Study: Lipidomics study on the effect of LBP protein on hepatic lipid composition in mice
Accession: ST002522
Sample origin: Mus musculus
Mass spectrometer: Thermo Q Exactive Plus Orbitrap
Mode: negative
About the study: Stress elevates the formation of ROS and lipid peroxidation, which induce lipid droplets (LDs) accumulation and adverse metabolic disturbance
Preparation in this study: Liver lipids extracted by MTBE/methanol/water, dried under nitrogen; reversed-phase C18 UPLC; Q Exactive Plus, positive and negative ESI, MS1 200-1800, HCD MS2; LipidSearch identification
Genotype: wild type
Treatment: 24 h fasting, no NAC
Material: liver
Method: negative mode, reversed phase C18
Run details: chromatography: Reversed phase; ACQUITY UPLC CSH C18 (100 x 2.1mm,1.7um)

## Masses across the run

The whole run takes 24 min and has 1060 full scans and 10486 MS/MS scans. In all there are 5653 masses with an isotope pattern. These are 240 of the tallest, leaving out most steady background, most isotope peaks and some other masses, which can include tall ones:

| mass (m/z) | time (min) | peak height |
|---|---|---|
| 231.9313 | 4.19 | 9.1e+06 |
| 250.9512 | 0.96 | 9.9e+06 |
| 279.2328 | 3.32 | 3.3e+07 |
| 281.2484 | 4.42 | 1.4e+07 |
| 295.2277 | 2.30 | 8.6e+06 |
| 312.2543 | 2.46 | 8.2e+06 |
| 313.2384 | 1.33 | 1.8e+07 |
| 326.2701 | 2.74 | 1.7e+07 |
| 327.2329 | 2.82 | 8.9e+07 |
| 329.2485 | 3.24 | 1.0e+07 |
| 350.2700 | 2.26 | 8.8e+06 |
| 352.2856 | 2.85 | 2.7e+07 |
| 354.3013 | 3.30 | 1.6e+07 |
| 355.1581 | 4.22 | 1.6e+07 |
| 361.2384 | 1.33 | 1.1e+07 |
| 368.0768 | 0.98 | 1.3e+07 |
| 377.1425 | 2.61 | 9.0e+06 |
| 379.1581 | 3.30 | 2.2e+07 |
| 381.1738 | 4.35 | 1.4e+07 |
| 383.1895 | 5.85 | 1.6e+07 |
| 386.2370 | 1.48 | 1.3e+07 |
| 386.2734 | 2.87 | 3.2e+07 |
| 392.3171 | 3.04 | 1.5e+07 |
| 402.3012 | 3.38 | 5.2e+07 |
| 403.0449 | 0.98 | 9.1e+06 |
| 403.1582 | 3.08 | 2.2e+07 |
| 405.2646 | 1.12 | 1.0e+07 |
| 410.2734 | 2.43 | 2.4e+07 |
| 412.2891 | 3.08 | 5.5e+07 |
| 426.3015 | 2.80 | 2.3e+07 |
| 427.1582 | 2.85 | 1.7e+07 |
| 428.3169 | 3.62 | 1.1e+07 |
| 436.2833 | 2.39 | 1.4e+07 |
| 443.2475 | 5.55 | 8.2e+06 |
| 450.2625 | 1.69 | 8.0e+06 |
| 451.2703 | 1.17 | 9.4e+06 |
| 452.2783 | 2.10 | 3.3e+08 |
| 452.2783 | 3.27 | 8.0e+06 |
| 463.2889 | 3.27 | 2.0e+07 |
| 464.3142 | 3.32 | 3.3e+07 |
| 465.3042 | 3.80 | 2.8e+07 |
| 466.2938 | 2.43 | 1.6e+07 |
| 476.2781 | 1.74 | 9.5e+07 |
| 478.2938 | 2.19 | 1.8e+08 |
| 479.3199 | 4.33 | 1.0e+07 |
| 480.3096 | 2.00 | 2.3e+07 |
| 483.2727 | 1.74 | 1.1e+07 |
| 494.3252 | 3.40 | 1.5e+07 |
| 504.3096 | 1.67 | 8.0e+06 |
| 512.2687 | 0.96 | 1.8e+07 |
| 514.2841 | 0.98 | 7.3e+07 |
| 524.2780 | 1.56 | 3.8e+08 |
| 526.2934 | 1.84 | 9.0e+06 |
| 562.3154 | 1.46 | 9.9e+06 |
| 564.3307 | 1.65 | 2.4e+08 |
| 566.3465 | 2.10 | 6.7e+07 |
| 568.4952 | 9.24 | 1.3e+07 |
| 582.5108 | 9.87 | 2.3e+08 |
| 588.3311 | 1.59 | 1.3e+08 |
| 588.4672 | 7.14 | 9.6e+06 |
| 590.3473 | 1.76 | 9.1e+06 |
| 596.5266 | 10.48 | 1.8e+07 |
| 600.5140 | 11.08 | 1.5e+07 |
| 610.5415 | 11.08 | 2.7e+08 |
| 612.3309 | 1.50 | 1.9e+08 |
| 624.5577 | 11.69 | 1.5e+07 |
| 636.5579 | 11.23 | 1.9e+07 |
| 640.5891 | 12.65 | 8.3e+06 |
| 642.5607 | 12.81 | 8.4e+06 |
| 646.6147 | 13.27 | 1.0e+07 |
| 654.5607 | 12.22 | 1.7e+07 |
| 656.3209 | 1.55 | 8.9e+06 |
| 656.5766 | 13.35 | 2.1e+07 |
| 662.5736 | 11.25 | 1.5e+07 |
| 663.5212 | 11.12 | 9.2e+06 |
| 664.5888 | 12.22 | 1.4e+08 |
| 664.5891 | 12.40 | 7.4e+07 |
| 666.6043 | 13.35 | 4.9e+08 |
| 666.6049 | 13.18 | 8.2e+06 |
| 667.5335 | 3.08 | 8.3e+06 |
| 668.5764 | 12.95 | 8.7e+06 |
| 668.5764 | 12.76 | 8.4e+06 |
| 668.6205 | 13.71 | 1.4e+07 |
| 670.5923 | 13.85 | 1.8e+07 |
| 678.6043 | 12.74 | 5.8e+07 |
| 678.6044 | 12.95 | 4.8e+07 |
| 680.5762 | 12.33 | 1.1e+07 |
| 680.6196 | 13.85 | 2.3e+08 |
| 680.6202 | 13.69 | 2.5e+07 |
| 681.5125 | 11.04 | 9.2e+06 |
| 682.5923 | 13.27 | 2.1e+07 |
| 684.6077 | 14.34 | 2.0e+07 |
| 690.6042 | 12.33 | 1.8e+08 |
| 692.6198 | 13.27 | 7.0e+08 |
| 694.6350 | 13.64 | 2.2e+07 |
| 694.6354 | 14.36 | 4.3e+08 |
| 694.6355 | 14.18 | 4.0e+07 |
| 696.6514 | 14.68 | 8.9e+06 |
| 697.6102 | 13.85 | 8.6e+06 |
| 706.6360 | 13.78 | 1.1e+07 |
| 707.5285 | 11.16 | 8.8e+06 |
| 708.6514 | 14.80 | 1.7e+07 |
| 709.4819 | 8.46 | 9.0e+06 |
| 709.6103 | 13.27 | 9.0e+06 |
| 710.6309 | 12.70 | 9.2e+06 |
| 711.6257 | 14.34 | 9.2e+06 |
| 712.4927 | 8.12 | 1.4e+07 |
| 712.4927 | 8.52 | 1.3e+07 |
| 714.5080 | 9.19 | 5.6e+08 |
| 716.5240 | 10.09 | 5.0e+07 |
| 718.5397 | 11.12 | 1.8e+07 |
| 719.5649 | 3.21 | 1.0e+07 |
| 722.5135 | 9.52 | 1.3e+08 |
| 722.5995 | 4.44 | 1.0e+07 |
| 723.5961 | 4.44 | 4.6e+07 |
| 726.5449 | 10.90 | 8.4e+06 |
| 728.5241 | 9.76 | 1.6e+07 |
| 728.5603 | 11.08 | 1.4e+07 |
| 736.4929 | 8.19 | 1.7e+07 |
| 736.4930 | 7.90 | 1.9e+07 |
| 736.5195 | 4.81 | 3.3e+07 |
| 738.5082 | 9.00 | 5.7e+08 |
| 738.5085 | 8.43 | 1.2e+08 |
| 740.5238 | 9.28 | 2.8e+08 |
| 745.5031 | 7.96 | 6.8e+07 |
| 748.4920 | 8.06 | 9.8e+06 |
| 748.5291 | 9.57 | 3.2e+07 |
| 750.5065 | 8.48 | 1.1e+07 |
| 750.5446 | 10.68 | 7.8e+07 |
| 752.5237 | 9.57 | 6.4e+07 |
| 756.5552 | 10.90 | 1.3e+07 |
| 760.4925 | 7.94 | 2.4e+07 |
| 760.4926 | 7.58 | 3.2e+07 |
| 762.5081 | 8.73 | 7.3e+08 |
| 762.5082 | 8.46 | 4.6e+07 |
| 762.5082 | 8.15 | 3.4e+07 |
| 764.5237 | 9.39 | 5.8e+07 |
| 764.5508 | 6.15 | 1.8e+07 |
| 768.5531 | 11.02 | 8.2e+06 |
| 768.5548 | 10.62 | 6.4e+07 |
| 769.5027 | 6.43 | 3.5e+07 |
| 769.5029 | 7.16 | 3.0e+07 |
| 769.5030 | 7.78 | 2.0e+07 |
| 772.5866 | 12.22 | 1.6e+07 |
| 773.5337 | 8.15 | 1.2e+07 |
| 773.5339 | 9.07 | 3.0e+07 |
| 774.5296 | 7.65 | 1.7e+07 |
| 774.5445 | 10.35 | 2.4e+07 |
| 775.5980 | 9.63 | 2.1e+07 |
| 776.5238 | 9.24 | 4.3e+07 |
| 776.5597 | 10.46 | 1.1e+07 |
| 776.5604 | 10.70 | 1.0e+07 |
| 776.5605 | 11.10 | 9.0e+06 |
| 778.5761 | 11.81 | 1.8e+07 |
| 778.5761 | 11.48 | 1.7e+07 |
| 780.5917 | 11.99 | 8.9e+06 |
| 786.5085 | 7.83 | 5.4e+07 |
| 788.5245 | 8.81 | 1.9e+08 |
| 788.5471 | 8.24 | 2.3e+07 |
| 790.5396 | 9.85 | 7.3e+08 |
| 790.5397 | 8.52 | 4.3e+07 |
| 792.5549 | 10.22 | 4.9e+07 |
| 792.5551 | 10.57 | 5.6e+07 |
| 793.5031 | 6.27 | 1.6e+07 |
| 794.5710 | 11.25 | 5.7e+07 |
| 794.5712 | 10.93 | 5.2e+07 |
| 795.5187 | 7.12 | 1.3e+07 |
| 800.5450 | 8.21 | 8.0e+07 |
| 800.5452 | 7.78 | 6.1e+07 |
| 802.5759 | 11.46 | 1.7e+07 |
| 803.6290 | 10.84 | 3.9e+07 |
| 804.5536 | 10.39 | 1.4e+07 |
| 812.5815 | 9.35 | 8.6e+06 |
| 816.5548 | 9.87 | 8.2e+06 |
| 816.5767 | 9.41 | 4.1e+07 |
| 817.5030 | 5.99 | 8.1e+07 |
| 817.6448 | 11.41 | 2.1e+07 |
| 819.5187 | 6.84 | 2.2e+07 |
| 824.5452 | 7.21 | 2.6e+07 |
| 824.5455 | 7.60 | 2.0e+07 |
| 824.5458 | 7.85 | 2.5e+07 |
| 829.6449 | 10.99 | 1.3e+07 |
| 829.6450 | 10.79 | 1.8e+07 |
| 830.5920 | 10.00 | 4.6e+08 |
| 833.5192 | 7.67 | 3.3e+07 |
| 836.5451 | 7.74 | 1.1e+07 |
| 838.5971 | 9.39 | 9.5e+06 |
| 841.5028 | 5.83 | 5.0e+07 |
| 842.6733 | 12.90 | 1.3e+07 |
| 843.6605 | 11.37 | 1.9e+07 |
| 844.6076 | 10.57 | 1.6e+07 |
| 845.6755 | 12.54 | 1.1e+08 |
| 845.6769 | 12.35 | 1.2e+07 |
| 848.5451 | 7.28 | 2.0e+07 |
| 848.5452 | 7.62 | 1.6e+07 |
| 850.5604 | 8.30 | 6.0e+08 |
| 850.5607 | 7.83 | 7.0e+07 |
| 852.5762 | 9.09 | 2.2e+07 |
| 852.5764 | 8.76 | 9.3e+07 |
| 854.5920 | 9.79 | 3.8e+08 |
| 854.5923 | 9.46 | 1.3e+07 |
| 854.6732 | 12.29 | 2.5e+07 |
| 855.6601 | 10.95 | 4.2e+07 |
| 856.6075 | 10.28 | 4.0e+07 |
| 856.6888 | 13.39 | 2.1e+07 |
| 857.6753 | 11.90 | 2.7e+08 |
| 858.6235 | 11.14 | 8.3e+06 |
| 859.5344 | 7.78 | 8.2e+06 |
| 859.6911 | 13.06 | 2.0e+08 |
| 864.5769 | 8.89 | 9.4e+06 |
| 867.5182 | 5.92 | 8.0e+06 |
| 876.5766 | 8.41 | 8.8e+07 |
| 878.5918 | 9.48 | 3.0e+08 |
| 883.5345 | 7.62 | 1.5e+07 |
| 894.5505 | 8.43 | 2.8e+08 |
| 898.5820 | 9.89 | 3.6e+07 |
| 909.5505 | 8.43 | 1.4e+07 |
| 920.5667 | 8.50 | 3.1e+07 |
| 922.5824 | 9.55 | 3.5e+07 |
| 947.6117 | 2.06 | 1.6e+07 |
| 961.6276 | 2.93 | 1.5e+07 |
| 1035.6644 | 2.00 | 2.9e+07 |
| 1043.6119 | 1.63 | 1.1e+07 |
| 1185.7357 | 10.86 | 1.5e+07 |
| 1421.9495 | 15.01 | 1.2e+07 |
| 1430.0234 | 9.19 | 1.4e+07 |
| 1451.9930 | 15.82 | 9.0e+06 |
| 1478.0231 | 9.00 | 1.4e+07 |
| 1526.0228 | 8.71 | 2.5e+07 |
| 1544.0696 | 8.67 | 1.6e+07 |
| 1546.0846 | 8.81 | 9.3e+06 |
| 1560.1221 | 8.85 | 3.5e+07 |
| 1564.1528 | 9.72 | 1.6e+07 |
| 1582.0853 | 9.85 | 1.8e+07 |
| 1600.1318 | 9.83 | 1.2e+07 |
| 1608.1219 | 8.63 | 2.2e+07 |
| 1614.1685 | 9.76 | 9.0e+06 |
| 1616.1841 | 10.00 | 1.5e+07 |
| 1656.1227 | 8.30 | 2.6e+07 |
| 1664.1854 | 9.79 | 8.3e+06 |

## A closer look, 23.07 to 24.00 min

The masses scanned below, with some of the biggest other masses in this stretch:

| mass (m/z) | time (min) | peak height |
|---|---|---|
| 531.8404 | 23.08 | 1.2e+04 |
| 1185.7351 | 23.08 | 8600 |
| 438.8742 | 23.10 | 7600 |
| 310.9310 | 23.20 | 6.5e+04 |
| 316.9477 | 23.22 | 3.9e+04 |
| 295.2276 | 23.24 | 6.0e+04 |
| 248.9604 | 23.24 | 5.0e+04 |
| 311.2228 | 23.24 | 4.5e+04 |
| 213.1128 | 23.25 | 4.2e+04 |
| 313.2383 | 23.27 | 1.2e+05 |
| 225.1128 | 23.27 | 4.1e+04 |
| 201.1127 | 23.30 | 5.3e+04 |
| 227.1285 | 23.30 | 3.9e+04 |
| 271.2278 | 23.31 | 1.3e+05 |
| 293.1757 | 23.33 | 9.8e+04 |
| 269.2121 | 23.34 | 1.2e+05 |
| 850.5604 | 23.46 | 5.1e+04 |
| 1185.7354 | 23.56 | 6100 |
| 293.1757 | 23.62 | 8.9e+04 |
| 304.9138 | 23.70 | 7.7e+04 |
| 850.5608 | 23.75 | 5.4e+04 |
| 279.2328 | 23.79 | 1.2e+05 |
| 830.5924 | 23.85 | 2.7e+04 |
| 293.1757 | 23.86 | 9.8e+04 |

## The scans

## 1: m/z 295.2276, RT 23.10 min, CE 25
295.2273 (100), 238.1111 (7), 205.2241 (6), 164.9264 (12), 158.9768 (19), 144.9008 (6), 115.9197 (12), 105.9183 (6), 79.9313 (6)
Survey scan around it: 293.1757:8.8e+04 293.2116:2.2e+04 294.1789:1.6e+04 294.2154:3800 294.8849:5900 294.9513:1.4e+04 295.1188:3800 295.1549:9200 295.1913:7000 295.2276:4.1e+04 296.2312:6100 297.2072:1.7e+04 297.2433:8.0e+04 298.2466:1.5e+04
Best ion formula, uncertain: C18H31O3-. Another ion of the same compound would help confirm this.

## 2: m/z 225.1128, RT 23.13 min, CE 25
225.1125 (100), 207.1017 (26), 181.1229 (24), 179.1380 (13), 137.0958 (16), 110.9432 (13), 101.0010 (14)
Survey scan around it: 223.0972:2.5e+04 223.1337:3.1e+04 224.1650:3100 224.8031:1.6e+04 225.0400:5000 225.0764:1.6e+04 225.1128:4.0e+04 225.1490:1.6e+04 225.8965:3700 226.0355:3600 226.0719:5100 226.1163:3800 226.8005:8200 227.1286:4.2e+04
Best ion formula, uncertain: C12H17O4-. This scan alone may not settle the call. The spectrum may be mixed.

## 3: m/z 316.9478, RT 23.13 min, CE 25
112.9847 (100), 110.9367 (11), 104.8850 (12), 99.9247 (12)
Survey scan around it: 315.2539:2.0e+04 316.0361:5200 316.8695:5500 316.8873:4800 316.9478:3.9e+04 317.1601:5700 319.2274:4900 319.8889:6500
Reads as inorganic or metal-containing ion.

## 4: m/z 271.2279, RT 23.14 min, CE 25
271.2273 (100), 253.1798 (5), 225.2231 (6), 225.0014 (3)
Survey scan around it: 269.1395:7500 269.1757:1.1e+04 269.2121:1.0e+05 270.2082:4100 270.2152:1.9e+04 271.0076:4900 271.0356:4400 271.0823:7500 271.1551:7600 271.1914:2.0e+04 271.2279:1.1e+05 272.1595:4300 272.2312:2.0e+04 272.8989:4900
Best ion formula, uncertain: C16H31O3-.

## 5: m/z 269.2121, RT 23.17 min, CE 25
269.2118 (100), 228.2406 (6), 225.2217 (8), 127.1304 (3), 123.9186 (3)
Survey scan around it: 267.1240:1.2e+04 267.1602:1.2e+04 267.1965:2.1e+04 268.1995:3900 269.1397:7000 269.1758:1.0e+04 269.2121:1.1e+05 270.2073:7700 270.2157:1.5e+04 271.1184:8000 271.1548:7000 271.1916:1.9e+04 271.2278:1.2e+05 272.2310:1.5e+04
Ion formula C16H29O3-; adduct and structure open.

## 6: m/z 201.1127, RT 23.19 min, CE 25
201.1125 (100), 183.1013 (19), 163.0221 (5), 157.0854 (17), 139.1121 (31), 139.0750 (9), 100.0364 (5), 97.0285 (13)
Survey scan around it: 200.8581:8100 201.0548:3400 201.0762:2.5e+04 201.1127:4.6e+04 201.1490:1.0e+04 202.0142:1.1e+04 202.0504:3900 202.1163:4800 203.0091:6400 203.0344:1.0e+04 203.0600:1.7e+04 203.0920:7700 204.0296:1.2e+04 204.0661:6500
Best ion formula, uncertain: C10H17O4-. This scan alone may not settle the call. The spectrum may be mixed.

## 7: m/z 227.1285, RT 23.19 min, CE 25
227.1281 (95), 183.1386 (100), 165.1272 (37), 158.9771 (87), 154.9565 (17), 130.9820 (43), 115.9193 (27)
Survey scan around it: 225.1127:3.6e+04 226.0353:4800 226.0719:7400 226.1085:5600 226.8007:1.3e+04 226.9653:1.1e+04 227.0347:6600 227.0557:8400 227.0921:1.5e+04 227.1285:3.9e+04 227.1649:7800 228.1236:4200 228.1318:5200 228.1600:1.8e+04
Ion formula C12H19O4-; adduct and structure open. This scan alone may not settle the call. The spectrum may be mixed.

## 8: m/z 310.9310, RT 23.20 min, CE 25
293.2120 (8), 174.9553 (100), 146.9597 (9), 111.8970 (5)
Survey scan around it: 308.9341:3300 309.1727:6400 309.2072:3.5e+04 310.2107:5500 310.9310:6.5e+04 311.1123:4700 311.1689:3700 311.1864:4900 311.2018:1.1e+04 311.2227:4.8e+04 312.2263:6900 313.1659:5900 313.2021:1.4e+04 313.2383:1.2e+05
Reads as inorganic or metal-containing ion. The spectrum may be mixed.

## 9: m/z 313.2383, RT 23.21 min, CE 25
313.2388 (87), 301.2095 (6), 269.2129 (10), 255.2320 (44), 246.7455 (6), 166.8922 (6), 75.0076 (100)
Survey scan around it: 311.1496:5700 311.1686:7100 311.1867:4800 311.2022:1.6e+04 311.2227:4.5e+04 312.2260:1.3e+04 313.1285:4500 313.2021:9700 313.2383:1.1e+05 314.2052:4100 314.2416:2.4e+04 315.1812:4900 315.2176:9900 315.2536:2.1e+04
Likely formula C18H34O4 ([M-H]-, ion C18H33O4-).

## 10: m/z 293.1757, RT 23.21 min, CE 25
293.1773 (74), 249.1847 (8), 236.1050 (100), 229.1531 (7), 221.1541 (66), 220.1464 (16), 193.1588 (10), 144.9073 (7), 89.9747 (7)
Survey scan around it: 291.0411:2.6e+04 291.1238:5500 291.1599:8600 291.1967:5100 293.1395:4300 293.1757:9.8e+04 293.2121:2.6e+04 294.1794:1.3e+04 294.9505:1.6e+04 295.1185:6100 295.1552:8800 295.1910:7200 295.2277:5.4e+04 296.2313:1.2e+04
Tentative formulas, best first: C17H25O4-, score 0.87. Assuming C17H25O4-: assigned product ions: 221.1541 C14H21O2-, 193.1588 C13H21O-.

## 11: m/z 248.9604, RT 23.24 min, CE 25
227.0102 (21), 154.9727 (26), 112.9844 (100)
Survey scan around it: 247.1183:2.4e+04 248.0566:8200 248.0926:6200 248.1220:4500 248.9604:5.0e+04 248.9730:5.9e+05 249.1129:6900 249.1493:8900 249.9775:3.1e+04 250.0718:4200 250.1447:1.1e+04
Reads as inorganic or metal-containing ion. This scan alone may not settle the call. The spectrum may be mixed.

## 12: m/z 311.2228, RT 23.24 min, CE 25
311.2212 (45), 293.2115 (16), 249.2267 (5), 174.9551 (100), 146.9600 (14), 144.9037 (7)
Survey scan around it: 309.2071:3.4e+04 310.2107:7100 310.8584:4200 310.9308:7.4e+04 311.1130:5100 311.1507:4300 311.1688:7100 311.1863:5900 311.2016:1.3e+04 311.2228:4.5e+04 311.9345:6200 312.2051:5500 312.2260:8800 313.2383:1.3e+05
Best ion formula, uncertain: C18H31O4-. Much of the strong signal is not assigned to this ion. The spectrum may be mixed.

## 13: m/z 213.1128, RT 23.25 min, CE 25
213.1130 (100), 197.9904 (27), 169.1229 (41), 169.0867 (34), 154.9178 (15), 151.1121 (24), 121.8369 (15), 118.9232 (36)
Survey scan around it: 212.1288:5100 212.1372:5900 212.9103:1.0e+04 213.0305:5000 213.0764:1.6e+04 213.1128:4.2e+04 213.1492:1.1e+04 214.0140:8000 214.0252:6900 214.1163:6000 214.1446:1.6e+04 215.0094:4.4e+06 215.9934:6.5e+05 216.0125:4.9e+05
Best ion formula, uncertain: C11H17O4-. The spectrum may be mixed.
Annotated peaks: m/z 213.1130 C11H17O4- (precursor); m/z 169.1229 C10H17O2-; m/z 169.0867 C9H13O3-; m/z 151.1121 C10H15O-

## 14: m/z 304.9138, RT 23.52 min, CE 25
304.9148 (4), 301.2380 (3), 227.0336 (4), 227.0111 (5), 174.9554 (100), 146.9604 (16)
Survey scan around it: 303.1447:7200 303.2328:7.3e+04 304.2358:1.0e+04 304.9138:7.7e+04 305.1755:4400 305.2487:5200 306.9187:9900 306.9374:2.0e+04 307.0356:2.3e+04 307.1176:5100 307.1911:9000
Reads as inorganic or metal-containing ion.

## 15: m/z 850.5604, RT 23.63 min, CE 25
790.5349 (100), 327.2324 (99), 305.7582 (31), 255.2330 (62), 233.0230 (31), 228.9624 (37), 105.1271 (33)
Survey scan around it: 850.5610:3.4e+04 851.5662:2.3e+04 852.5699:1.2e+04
Level 3: PC 16:0_22:6 | C46H80NO8P | [M+HCOO]-.
Annotated peaks: m/z 327.2324 C22H31O2-; m/z 255.2330 C16H31O2-

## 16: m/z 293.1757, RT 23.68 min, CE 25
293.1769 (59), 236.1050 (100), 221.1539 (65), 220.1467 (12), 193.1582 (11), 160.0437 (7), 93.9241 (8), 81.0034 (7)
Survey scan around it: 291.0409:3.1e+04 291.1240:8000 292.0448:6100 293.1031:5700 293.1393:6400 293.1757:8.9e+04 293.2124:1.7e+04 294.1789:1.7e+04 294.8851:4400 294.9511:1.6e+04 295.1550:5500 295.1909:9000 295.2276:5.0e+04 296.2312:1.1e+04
Likely formula C17H26O4 ([M-H]-, ion C17H25O4-).
Chance of each structure for C17H26O4 [M-H]-: CC(C)(C)C1=CC(O)(CCC(=O)O)C=C(C(C)(C)C)C1=O, p=0.36; CCOC(=O)C1=CC(O)(C(C)(C)C)C(=O)C(C(C)(C)C)=C1, p=0.04; (3,5-ditert-butyl-4-hydroxyphenyl) 3-hydroxypropanoate, CC(C)(C)c1cc(OC(=O)CCO)cc(C(C)(C)C)c1O, p=0.04; none of these, p=0.56
Annotated peaks: m/z 293.1769 C17H25O4- (precursor); m/z 236.1050 C13H16O4-•; m/z 221.1539 C14H21O2-; m/z 220.1467 C14H20O2-•

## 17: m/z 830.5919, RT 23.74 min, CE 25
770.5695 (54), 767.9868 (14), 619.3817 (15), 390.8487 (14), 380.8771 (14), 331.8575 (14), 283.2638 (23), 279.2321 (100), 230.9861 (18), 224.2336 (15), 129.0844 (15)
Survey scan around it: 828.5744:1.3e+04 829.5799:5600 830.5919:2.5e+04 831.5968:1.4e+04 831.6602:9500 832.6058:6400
Fragments are those of a phosphatidylcholine. Mass fits PC 18:0_18:2, C44H84NO8P, as [M+HCOO]-.
Annotated peaks: m/z 770.5695 C43H81NO8P-; m/z 283.2638 C18H35O2-; m/z 279.2321 C18H31O2-

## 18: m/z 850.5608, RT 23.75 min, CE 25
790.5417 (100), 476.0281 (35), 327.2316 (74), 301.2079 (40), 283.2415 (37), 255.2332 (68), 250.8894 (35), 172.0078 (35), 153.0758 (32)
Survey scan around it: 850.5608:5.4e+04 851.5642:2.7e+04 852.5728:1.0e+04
Lipid: PC 16:0_22:6 (C46H80NO8P, [M+HCOO]-).
Annotated peaks: m/z 255.2332 C16H31O2-; m/z 153.0758 C5H13O5-

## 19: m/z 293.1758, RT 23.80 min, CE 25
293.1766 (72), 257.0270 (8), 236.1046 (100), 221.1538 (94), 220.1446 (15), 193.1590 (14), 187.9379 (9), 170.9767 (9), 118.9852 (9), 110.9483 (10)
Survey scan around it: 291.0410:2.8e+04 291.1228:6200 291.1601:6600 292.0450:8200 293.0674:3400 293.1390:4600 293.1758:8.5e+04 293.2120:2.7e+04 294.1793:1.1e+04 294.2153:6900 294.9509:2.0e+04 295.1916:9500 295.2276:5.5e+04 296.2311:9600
Likely formula C17H26O4 ([M-H]-, ion C17H25O4-).
Chance of each structure for C17H26O4 [M-H]-: CC(C)(C)C1=CC(O)(CCC(=O)O)C=C(C(C)(C)C)C1=O, p=0.36; CCOC(=O)C1=CC(O)(C(C)(C)C)C(=O)C(C(C)(C)C)=C1, p=0.04; (3,5-ditert-butyl-4-hydroxyphenyl) 3-hydroxypropanoate, CC(C)(C)c1cc(OC(=O)CCO)cc(C(C)(C)C)c1O, p=0.04; none of these, p=0.56
Annotated peaks: m/z 293.1766 C17H25O4- (precursor); m/z 236.1046 C13H16O4-•; m/z 221.1538 C14H21O2-; m/z 193.1590 C13H21O-

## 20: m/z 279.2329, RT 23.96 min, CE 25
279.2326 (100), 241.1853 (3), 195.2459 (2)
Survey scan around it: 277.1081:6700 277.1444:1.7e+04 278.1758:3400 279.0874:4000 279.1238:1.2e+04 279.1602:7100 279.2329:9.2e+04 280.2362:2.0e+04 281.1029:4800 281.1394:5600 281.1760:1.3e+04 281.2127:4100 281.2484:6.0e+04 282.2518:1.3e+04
Best ion formula, uncertain: C18H31O2-. May be an in-source fragment.

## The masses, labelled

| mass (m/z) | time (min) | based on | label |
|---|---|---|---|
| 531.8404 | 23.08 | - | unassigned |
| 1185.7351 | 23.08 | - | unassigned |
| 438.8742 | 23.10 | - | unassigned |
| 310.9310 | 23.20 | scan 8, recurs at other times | probably an inorganic or metal-containing ion (perhaps background, or a peak's tail) |
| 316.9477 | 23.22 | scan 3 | probably an inorganic or metal-containing ion |
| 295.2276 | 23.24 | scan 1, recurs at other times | tentatively C18H31O3- (perhaps background, or a peak's tail) |
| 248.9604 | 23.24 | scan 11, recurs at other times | probably an inorganic or metal-containing ion (perhaps background, or a peak's tail) |
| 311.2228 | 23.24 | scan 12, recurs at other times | tentatively C18H31O4- (the spectrum may be mixed) (perhaps background, or a peak's tail) |
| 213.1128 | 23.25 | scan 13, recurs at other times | tentatively C11H17O4- (the spectrum may be mixed) (perhaps background, or a peak's tail) |
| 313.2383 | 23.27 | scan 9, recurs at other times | probably C18H34O4 [M-H]- (perhaps background, or a peak's tail) |
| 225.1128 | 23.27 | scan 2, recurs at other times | tentatively C12H17O4- (the spectrum may be mixed) (perhaps background, or a peak's tail) |
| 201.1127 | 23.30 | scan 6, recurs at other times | tentatively C10H17O4- (the spectrum may be mixed) (perhaps background, or a peak's tail) |
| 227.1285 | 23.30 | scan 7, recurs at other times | probably C12H19O4- (the spectrum may be mixed) (perhaps background, or a peak's tail) |
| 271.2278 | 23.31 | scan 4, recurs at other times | tentatively C16H31O3- (perhaps background, or a peak's tail) |
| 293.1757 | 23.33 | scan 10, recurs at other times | unassigned (perhaps background, or a peak's tail) |
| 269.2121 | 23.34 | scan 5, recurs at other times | probably C16H29O3- (perhaps background, or a peak's tail) |
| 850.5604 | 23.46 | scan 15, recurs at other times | PC 16:0_22:6, C46H80NO8P [M+HCOO]- (perhaps background, or a peak's tail) |
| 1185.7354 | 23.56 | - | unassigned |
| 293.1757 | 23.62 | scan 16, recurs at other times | probably C17H26O4 [M-H]- (perhaps background, or a peak's tail) |
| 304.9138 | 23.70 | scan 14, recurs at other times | probably an inorganic or metal-containing ion (perhaps background, or a peak's tail) |
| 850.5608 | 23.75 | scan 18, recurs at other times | PC 16:0_22:6, C46H80NO8P [M+HCOO]- (perhaps background, or a peak's tail) |
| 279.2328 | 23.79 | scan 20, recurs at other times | tentatively C18H31O2- (perhaps background, or a peak's tail) |
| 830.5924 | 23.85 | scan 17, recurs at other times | PC 18:0_18:2, C44H84NO8P [M+HCOO]- (perhaps background, or a peak's tail) |
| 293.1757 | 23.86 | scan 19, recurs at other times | probably C17H26O4 [M-H]- (perhaps background, or a peak's tail) |